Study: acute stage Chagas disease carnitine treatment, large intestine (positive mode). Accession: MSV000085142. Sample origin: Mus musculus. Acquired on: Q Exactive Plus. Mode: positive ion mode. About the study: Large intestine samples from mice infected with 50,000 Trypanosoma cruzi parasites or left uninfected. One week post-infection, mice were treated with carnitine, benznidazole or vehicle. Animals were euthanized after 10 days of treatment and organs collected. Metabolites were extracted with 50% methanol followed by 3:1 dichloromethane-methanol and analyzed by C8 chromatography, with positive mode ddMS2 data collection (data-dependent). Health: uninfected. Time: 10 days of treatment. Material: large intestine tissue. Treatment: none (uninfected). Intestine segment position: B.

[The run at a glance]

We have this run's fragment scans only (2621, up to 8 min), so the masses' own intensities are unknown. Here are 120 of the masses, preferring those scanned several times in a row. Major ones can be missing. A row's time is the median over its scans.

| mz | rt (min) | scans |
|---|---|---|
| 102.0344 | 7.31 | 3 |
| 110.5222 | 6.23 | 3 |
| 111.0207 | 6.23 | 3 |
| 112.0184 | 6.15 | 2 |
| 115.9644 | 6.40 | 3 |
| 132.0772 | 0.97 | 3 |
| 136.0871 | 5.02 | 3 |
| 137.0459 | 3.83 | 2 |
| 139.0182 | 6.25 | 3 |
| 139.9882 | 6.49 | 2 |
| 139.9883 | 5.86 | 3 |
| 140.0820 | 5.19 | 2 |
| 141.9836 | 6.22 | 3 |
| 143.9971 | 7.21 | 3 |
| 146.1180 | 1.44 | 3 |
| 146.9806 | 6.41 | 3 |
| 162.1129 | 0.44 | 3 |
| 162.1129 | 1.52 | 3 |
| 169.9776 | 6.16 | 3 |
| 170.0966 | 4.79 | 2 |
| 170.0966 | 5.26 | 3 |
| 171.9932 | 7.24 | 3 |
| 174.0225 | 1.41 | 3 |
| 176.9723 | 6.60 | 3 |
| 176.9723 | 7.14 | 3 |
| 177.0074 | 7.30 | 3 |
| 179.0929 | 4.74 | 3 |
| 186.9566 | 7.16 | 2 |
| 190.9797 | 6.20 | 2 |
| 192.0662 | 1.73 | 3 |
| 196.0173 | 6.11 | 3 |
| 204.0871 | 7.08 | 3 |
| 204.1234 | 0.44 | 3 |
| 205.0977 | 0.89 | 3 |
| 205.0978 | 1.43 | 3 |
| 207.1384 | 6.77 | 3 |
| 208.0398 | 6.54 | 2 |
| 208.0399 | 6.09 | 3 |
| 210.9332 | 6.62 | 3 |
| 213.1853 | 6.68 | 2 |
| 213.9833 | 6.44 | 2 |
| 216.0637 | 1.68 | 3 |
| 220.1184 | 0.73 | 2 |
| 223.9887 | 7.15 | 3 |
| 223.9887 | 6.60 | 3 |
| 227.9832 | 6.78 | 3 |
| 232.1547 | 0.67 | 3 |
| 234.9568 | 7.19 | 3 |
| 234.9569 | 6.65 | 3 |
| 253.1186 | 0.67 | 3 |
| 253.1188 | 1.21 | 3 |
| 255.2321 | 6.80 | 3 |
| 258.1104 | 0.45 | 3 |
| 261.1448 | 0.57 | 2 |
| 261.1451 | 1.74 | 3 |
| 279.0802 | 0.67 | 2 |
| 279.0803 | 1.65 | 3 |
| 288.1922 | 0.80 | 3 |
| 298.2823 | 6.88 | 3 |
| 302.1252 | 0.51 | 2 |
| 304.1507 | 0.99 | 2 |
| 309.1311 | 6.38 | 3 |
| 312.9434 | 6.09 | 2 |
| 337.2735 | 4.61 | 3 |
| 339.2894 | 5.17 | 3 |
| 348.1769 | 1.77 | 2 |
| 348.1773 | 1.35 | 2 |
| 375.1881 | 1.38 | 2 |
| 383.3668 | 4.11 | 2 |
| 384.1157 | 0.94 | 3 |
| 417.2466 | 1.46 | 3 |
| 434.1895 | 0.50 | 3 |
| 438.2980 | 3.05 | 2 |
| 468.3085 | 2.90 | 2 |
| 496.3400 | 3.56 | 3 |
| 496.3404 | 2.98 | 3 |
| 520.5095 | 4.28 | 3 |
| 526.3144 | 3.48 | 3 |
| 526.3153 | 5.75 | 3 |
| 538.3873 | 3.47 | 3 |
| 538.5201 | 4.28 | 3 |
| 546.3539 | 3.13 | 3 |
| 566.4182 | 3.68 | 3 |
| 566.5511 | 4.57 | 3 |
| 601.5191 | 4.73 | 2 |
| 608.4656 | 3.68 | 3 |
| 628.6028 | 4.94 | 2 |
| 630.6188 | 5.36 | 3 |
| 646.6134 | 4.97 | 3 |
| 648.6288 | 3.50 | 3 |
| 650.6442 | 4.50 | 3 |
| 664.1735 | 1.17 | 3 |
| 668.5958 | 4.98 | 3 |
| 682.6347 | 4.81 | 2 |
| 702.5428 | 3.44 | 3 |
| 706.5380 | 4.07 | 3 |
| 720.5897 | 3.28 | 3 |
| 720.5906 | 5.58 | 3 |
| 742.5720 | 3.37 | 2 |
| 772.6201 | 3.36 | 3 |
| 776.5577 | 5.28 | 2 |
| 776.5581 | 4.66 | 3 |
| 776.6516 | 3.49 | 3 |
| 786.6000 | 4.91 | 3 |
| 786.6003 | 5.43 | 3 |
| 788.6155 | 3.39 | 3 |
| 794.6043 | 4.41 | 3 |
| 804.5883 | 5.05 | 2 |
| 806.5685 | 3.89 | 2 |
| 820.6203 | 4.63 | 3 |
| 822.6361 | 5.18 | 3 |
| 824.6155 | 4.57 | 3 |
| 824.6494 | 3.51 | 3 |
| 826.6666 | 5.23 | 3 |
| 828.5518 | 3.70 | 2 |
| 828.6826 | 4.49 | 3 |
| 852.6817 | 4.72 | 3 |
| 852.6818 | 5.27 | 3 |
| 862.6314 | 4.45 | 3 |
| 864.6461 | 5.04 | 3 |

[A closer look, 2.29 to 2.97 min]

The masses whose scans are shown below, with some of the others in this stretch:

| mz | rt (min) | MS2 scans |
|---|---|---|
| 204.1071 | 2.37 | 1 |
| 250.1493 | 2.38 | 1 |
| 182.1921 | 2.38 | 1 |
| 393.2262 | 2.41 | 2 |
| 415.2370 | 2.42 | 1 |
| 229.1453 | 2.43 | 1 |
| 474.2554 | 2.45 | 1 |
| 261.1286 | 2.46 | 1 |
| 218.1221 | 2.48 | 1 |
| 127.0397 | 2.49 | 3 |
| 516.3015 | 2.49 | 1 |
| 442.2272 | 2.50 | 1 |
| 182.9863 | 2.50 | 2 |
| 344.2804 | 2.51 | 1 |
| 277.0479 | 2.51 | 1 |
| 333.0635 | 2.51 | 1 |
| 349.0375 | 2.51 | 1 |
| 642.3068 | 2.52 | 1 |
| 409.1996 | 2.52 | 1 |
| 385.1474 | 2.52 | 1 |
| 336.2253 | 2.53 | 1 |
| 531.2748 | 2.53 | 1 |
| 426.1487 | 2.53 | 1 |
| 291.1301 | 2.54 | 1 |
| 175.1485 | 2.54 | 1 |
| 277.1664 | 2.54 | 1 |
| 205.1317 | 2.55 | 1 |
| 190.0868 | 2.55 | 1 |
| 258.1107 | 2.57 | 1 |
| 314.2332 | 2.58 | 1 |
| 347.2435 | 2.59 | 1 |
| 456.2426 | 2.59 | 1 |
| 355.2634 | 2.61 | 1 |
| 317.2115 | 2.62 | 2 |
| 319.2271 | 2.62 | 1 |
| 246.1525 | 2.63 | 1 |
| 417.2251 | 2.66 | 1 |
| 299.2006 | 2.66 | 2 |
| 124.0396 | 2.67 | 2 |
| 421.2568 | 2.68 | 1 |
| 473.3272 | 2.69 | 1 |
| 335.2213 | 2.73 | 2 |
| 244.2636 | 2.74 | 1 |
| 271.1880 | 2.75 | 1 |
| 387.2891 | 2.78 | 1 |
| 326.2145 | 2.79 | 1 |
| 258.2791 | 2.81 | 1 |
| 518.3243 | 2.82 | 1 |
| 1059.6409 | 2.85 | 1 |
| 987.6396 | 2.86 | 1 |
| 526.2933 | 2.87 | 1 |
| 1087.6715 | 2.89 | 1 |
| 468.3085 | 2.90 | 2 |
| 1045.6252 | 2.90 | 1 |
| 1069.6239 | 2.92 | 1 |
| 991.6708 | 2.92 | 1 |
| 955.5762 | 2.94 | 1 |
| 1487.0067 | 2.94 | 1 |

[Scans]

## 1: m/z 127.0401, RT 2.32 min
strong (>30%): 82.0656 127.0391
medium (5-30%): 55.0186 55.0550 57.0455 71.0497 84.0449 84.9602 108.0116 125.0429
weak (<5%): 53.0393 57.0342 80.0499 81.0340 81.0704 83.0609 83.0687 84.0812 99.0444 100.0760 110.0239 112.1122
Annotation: Small ions: 81.0340 C5H5O+, 71.0497 C4H7O+, 57.0455 C2H5N2+, 55.0550 C4H7+, 55.0186 C3H3O+.

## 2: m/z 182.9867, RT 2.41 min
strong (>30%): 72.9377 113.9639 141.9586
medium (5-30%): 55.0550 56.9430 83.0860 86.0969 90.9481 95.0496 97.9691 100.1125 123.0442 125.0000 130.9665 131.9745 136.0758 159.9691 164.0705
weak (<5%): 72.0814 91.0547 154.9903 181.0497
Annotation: Likely inorganic or metal-containing ion.

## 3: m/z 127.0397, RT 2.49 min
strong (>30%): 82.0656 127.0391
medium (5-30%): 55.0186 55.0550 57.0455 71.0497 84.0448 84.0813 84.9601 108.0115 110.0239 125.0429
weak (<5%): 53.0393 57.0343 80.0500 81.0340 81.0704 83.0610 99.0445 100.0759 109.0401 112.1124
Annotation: Composition C6H7O3+; not identified further. This scan alone may not settle the call.

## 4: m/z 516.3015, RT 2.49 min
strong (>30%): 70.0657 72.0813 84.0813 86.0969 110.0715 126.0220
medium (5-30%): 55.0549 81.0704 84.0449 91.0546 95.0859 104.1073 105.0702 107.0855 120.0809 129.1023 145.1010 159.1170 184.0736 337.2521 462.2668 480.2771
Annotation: Ion C26H46NO7S+, likely [M+H]+ of C26H45NO7S; structure open. Class: Steroids and steroid derivatives.
Peaks:
  55.0549 = C4H7+
  70.0657 = C4H8N+
  72.0813 = C4H10N+
  81.0704 = C6H9+
  84.0449 = C4H6NO+
  84.0813 = C5H10N+
  86.0969 = C5H12N+
  91.0546 = C7H7+
  95.0859 = C7H11+
  104.1073 = C5H14NO+
  105.0702 = C8H9+
  107.0855 = C8H11+
  120.0809 = C8H10N+
  126.0220 = C2H8NO3S+
  145.1010 = C11H13+
  159.1170 = C12H15+
  337.2521 = C24H33O+
  462.2668 = C26H40NO4S+ (3 H2O lost)
  480.2771 = C26H42NO5S+ (2 H2O lost)
Structure candidates for C26H45NO7S [M+H]+, most likely first:
  CC(CCC(=O)NCCS(=O)(=O)O)C1CCC2C3(O)CCC4CC(O)CCC4(C)C3CC(O)C12C: 8%
  taurohyocholic acid, CC(CCC(=O)NCCS(=O)(=O)O)C1CCC2C3C(O)C(O)C4CC(O)CCC4(C)C3CCC12C: 3%
  other: 89%

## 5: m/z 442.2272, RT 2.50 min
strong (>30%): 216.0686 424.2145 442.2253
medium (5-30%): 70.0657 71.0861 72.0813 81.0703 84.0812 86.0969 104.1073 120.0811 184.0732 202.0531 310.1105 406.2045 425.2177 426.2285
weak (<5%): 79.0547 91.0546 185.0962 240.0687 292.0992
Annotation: Small ions: 120.0811 C8H10N+, 104.1073 C5H14NO+, 86.0969 C5H12N+, 84.0812 C5H10N+, 81.0703 C6H9+, 72.0813 C4H10N+, 71.0861 C5H11+, 70.0657 C4H8N+. Candidate ion formulas, none certain: C22H36NO6S+, score 0.39.

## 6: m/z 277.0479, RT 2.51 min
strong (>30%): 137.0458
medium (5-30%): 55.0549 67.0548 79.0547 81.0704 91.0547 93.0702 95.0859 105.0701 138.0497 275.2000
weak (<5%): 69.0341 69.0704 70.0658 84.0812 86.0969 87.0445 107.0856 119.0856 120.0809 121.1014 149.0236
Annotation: Ion formula probably C15H10NaO4+. Another ion of the same compound would help confirm this. Some main peaks are unassigned, so the spectrum may be mixed.

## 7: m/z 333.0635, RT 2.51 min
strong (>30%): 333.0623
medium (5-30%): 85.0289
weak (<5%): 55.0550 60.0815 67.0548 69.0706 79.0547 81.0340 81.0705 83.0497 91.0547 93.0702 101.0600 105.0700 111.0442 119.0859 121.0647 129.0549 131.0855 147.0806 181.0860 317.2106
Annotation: Small ions: 131.0855 C10H11+, 119.0859 C9H11+, 105.0700 C8H9+, 101.0600 C5H9O2+, 93.0702 C7H9+, 91.0547 C7H7+, 85.0289 C4H5O2+, 83.0497 C5H7O+, 81.0705 C6H9+, 81.0340 C5H5O+, 79.0547 C6H7+, 69.0706 C5H9+, 67.0548 C5H7+, 60.0815 C3H10N+, 55.0550 C4H7+. Candidate ion formulas, none certain: C13H17O8S+, score 0.18; C16H14ClN2O4+, score 0.12.

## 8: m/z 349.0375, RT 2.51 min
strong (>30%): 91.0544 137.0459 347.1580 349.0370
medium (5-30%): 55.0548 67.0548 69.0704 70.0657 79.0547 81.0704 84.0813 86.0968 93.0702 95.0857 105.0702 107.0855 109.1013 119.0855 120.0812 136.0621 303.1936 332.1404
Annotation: [M+K]+ of C12H14N4O4S, probably Sulfadimethoxine, COc1cc(NS(=O)(=O)c2ccc(N)cc2)nc(OC)n1. This scan alone may not settle the call.
Peaks:
  55.0548 = C4H7+
  67.0548 = C5H7+
  69.0704 = C5H9+
  70.0657 = C4H8N+
  79.0547 = C6H7+
  81.0704 = C6H9+
  84.0813 = C5H10N+
  91.0544 = C7H7+
  93.0702 = C7H9+
  95.0857 = C7H11+
  105.0702 = C8H9+
  107.0855 = C8H11+
  109.1013 = C8H13+
  119.0855 = C9H11+
  120.0812 = C8H10N+
  137.0459 = C5H5N4O+
  349.0370 = C12H14KN4O4S+ (precursor)
Structure candidates for C12H14N4O4S [M+K]+, most likely first:
  Sulfadimethoxine, COc1cc(NS(=O)(=O)c2ccc(N)cc2)nc(OC)n1: 76%
  other: 24%

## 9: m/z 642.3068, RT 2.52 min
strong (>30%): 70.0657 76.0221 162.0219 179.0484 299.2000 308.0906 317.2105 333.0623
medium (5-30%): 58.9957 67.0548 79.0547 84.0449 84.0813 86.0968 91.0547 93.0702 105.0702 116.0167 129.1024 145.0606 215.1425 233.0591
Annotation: Ion C30H48N3O10S+, likely [M+H]+ of C30H47N3O10S; structure open. Class: Carboxylic acids and derivatives.
Peaks:
  58.9957 = C2H3S+
  67.0548 = C5H7+
  70.0657 = C4H8N+
  76.0221 = C2H6NS+
  79.0547 = C6H7+
  84.0449 = C4H6NO+
  84.0813 = C5H10N+
  86.0968 = C5H12N+
  91.0547 = C7H7+
  93.0702 = C7H9+
  105.0702 = C8H9+
  116.0167 = C4H6NOS+
  129.1024 = C6H13N2O+
  145.0606 = C5H9N2O3+
  162.0219 = C5H8NO3S+
  179.0484 = C5H11N2O3S+
  308.0906 = C10H18N3O6S+
Structure candidates for C30H47N3O10S [M+H]+, most likely first:
  prostaglandin J2-S-(S)-glutathione, CCCCCC(O)C=CC1C(=O)CC(SCC(NC(=O)CCC(N)C(=O)O)C(=O)NCC(=O)O)C1CC=CCCCC(=O)O: 18%
  prostaglandin A2-S-(R)-glutathione, CCCCCC(O)C=CC1C(SCC(NC(=O)CCC(N)C(=O)O)C(=O)NCC(=O)O)CC(=O)C1CC=CCCCC(=O)O: 15%
  other: 67%

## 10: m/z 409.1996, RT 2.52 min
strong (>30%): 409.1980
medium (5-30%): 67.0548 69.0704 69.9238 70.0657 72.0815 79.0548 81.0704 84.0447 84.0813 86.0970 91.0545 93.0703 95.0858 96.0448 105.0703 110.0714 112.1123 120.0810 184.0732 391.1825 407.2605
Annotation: Small ions: 120.0810 C8H10N+, 112.1123 C7H14N+, 110.0714 C5H8N3+, 105.0703 C8H9+, 96.0448 C5H6NO+, 95.0858 C7H11+, 93.0703 C7H9+, 91.0545 C7H7+, 86.0970 C5H12N+, 84.0813 C5H10N+, 84.0447 C4H6NO+, 81.0704 C6H9+, 79.0548 C6H7+, 72.0815 C4H10N+, 70.0657 C4H8N+, 69.0704 C5H9+, 67.0548 C5H7+.

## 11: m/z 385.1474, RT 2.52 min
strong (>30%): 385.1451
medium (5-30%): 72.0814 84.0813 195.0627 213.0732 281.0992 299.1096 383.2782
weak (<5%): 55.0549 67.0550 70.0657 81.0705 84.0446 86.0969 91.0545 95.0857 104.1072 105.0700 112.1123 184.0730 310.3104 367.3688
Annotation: Small ions: 112.1123 C7H14N+, 105.0700 C8H9+, 104.1072 C5H14NO+, 95.0857 C7H11+, 91.0545 C7H7+, 86.0969 C5H12N+, 84.0813 C5H10N+, 84.0446 C4H6NO+, 81.0705 C6H9+, 72.0814 C4H10N+, 70.0657 C4H8N+, 67.0550 C5H7+, 55.0549 C4H7+.

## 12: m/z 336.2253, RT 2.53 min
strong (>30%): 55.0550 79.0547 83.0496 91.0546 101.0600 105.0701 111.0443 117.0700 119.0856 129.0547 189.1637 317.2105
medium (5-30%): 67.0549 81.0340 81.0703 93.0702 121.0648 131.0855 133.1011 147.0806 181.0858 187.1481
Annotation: Ion formula probably C20H31O4+. What was isolated is the M+1 isotope of that ion.

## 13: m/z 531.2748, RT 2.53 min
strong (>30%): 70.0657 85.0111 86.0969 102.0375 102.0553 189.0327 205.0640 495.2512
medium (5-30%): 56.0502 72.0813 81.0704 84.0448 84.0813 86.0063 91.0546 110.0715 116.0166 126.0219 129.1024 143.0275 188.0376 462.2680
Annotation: Small ions: 110.0715 C5H8N3+, 102.0553 C4H8NO2+, 91.0546 C7H7+, 86.0969 C5H12N+, 84.0813 C5H10N+, 84.0448 C4H6NO+, 81.0704 C6H9+, 72.0813 C4H10N+, 70.0657 C4H8N+, 56.0502 C3H6N+. Candidate ion formulas, none certain: C25H43N2O8S+, score 0.36.

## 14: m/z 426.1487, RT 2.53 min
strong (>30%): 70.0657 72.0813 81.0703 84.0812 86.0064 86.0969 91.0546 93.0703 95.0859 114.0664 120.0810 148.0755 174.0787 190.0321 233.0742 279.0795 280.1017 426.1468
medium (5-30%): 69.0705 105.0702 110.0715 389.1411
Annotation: Candidate ion formulas, none certain: C22H24N3O4S+, score 0.71. Top candidate: [M+H]+ of C22H23N3O4S. Under C22H24N3O4S+: assigned product ions: 280.1017 C14H18NO3S+, 279.0795 C13H15N2O3S+, 233.0742 C12H13N2OS+, 190.0321 C10H8NOS+, 148.0755 C9H10NO+, 120.0810 C8H10N+, 114.0664 C4H8N3O+, 110.0715 C5H8N3+, 105.0702 C8H9+, 95.0859 C7H11+, 93.0703 C7H9+, 91.0546 C7H7+, 86.0969 C5H12N+, 86.0064 C3H4NS+, 84.0812 C5H10N+, 81.0703 C6H9+, 72.0813 C4H10N+, 70.0657 C4H8N+, 69.0705 C5H9+.

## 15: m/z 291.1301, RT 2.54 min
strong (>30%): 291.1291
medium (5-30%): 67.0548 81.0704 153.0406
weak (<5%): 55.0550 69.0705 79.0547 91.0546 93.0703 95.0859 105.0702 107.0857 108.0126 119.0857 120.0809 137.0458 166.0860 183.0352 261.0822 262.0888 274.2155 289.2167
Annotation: Small ions: 120.0809 C8H10N+, 119.0857 C9H11+, 107.0857 C8H11+, 105.0702 C8H9+, 95.0859 C7H11+, 93.0703 C7H9+, 91.0546 C7H7+, 81.0704 C6H9+, 79.0547 C6H7+, 69.0705 C5H9+, 67.0548 C5H7+, 55.0550 C4H7+.

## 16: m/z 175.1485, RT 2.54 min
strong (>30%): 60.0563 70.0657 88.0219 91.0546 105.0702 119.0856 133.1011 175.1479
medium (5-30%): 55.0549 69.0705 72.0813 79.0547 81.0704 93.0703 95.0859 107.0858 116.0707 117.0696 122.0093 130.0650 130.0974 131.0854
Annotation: Losses from the precursor: C3H6 to 133.1011, C4H8 to 119.0856, C5H8 to 107.0858. Small ions: 133.1011 C10H13+, 131.0854 C10H11+, 119.0856 C9H11+, 117.0696 C9H9+, 107.0858 C8H11+, 105.0702 C8H9+, 95.0859 C7H11+, 93.0703 C7H9+, 91.0546 C7H7+, 81.0704 C6H9+, 79.0547 C6H7+, 69.0705 C5H9+, 55.0549 C4H7+.

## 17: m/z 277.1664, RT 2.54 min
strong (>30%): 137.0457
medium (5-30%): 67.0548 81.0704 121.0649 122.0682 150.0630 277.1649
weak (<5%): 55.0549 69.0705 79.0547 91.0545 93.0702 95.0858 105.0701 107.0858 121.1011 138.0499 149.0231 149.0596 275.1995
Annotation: Small ions: 81.0704 C6H9+, 67.0548 C5H7+. Candidate ion formulas, none certain: C14H21N4O2+, score 0.32.

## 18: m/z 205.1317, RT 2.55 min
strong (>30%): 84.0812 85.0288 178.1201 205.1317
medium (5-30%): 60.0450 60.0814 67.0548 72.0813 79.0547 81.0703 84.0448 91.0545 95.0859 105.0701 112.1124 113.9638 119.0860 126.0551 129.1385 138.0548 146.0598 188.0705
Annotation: Composition C10H18N2NaO+; not identified further. This scan alone may not settle the call.
Peaks:
  60.0450 = C2H6NO+ (C8H12NNa lost)
  60.0814 = C3H10N+ (C7H8NNaO lost)
  67.0548 = C5H7+ (C5H11N2NaO lost)
  72.0813 = C4H10N+ (C6H8NNaO lost)
  79.0547 = C6H7+ (C4H11N2NaO lost)
  81.0703 = C6H9+ (C4H9N2NaO lost)
  84.0448 = C4H6NO+ (C6H12NNa lost)
  84.0812 = C5H10N+ (C5H8NNaO lost)
  91.0545 = C7H7+
  95.0859 = C7H11+ (C3H7N2NaO lost)
  105.0701 = C8H9+
  112.1124 = C7H14N+ (C3H4NNaO lost)
  119.0860 = C9H11+
  129.1385 = C7H17N2+ (C3HNaO lost)
  178.1201 = C9H17NNaO+ (HCN lost)
  205.1317 = C10H18N2NaO+ (precursor)

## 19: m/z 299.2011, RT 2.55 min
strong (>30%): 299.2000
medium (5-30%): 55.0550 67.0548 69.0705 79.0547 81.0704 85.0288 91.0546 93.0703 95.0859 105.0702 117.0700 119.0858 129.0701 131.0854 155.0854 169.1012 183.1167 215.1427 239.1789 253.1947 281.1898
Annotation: Small ions: 169.1012 C13H13+, 155.0854 C12H11+, 131.0854 C10H11+, 129.0701 C10H9+, 119.0858 C9H11+, 117.0700 C9H9+, 105.0702 C8H9+, 95.0859 C7H11+, 93.0703 C7H9+, 91.0546 C7H7+, 85.0288 C4H5O2+, 81.0704 C6H9+, 79.0547 C6H7+, 69.0705 C5H9+, 67.0548 C5H7+, 55.0550 C4H7+.

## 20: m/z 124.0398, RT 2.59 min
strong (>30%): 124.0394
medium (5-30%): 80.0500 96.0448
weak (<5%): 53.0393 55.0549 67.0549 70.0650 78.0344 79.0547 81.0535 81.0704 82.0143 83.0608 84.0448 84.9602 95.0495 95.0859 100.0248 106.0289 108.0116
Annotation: [M+H]+ of C6H5NO2; best candidate, uncertain: nicotinic acid, O=C(O)c1cccnc1. Class: Pyridines and derivatives.
Peaks:
  53.0393 = C4H5+ (C2HNO2 lost)
  78.0344 = C5H4N+ (CH2O2 lost)
  80.0500 = C5H6N+ (CO2 lost)
  96.0448 = C5H6NO+ (CO lost)
  106.0289 = C6H4NO+ (H2O lost)
  124.0394 = C6H6NO2+ (precursor)
Structure candidates for C6H5NO2 [M+H]+, most likely first:
  nicotinic acid, O=C(O)c1cccnc1: 66%
  other: 34%

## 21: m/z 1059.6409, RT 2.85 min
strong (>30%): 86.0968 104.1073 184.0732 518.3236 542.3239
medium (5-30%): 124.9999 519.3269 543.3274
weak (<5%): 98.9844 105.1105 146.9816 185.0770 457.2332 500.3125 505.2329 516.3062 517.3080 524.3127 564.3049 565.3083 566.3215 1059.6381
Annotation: Tentatively the lipid LPE 22:4 (C27H48NO7P, [2M+H]+). Another ion of the same compound would help confirm this.
Peaks:
  86.0968 = C5H12N+
  98.9844 = H4O4P+
  104.1073 = C5H14NO+
  124.9999 = C2H6O4P+
  184.0732 = C5H15NO4P+
  1059.6381 = C54H97N2O14P2+ (precursor)

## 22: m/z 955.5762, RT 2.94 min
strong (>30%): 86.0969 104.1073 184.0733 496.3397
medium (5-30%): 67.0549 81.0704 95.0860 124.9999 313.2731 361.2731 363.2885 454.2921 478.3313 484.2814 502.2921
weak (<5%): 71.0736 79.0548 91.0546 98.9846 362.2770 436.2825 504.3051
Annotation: Tentatively the lipid LPE 18:2 (C23H44NO7P, [2M+H]+). Another ion of the same compound would help confirm this.
Peaks:
  67.0549 = C5H7+
  81.0704 = C6H9+
  86.0969 = C5H12N+
  91.0546 = C7H7+
  95.0860 = C7H11+
  98.9846 = H4O4P+
  104.1073 = C5H14NO+
  124.9999 = C2H6O4P+
  184.0733 = C5H15NO4P+
  313.2731 = C19H37O3+
  361.2731 = C23H37O3+
  363.2885 = C23H39O3+
  436.2825 = C21H43NO6P+
  496.3397 = C24H51NO7P+

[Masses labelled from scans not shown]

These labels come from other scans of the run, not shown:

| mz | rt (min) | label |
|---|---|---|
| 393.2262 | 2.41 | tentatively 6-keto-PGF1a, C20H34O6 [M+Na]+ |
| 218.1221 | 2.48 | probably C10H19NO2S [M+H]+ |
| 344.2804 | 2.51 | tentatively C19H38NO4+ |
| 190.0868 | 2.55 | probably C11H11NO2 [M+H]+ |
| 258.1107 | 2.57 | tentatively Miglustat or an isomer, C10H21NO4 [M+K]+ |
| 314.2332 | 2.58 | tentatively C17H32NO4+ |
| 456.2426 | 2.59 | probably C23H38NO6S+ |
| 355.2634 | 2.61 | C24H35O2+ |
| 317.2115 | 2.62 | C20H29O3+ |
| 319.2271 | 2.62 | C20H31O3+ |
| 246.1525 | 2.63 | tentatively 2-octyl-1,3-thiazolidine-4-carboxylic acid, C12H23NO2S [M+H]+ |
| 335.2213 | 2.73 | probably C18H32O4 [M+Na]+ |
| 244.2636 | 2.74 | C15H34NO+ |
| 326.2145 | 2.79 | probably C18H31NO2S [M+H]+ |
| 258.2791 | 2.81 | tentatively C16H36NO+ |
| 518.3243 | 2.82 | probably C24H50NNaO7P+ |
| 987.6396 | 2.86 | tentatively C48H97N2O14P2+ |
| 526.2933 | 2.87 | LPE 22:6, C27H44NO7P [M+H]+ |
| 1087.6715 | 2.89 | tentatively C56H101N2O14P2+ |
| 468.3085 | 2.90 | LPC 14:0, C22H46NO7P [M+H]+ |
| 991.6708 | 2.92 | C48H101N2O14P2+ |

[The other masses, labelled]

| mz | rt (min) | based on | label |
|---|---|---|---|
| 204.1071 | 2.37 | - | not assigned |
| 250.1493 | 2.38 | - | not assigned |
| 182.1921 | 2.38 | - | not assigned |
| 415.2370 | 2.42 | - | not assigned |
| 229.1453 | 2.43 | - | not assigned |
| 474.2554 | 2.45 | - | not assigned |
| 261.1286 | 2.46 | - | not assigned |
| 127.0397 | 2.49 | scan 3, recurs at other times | probably C6H7O3+ (perhaps background, or a peak's tail) |
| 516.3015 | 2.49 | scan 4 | probably C26H45NO7S [M+H]+ |
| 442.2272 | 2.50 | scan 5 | not assigned |
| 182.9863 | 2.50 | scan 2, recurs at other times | probably an inorganic or metal-containing ion (perhaps background, or a peak's tail) |
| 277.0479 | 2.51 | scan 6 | tentatively C15H10NaO4+ (the spectrum may be mixed) |
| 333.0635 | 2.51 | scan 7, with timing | probably [M+Na]+ of the molecule that gives 349.0375 (likely Sulfadimethoxine), often an added standard |
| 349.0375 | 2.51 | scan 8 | likely Sulfadimethoxine, C12H14N4O4S [M+K]+, often an added standard |
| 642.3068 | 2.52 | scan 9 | probably C30H47N3O10S [M+H]+ |
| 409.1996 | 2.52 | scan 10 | not assigned |
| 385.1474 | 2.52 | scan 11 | not assigned |
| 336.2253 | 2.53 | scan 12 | perhaps an isotope peak of C20H31O4+ |
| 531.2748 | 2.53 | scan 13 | not assigned |
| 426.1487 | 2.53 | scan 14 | not assigned |
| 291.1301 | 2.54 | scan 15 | not assigned |
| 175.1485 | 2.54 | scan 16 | not assigned |
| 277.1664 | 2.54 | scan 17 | not assigned |
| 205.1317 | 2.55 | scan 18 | probably C10H18N2NaO+ |
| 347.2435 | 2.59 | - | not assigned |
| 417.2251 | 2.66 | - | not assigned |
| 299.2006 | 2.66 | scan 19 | not assigned |
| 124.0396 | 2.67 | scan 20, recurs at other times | tentatively nicotinic acid, C6H5NO2 [M+H]+ (perhaps background, or a peak's tail) |
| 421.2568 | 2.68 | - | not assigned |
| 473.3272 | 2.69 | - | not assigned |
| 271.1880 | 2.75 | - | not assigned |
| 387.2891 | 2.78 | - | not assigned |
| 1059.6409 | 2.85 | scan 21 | tentatively LPE 22:4, C27H48NO7P [2M+H]+ |
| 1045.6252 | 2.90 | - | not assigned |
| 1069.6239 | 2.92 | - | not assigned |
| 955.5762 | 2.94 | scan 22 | tentatively LPE 18:2, C23H44NO7P [2M+H]+ |
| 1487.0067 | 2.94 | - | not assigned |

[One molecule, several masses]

- At 2.51 min, 2 masses probably come from one molecule, likely Sulfadimethoxine (C12H14N4O4S), often an added standard: 349.0375 [M+K]+ and 333.0635 [M+Na]+.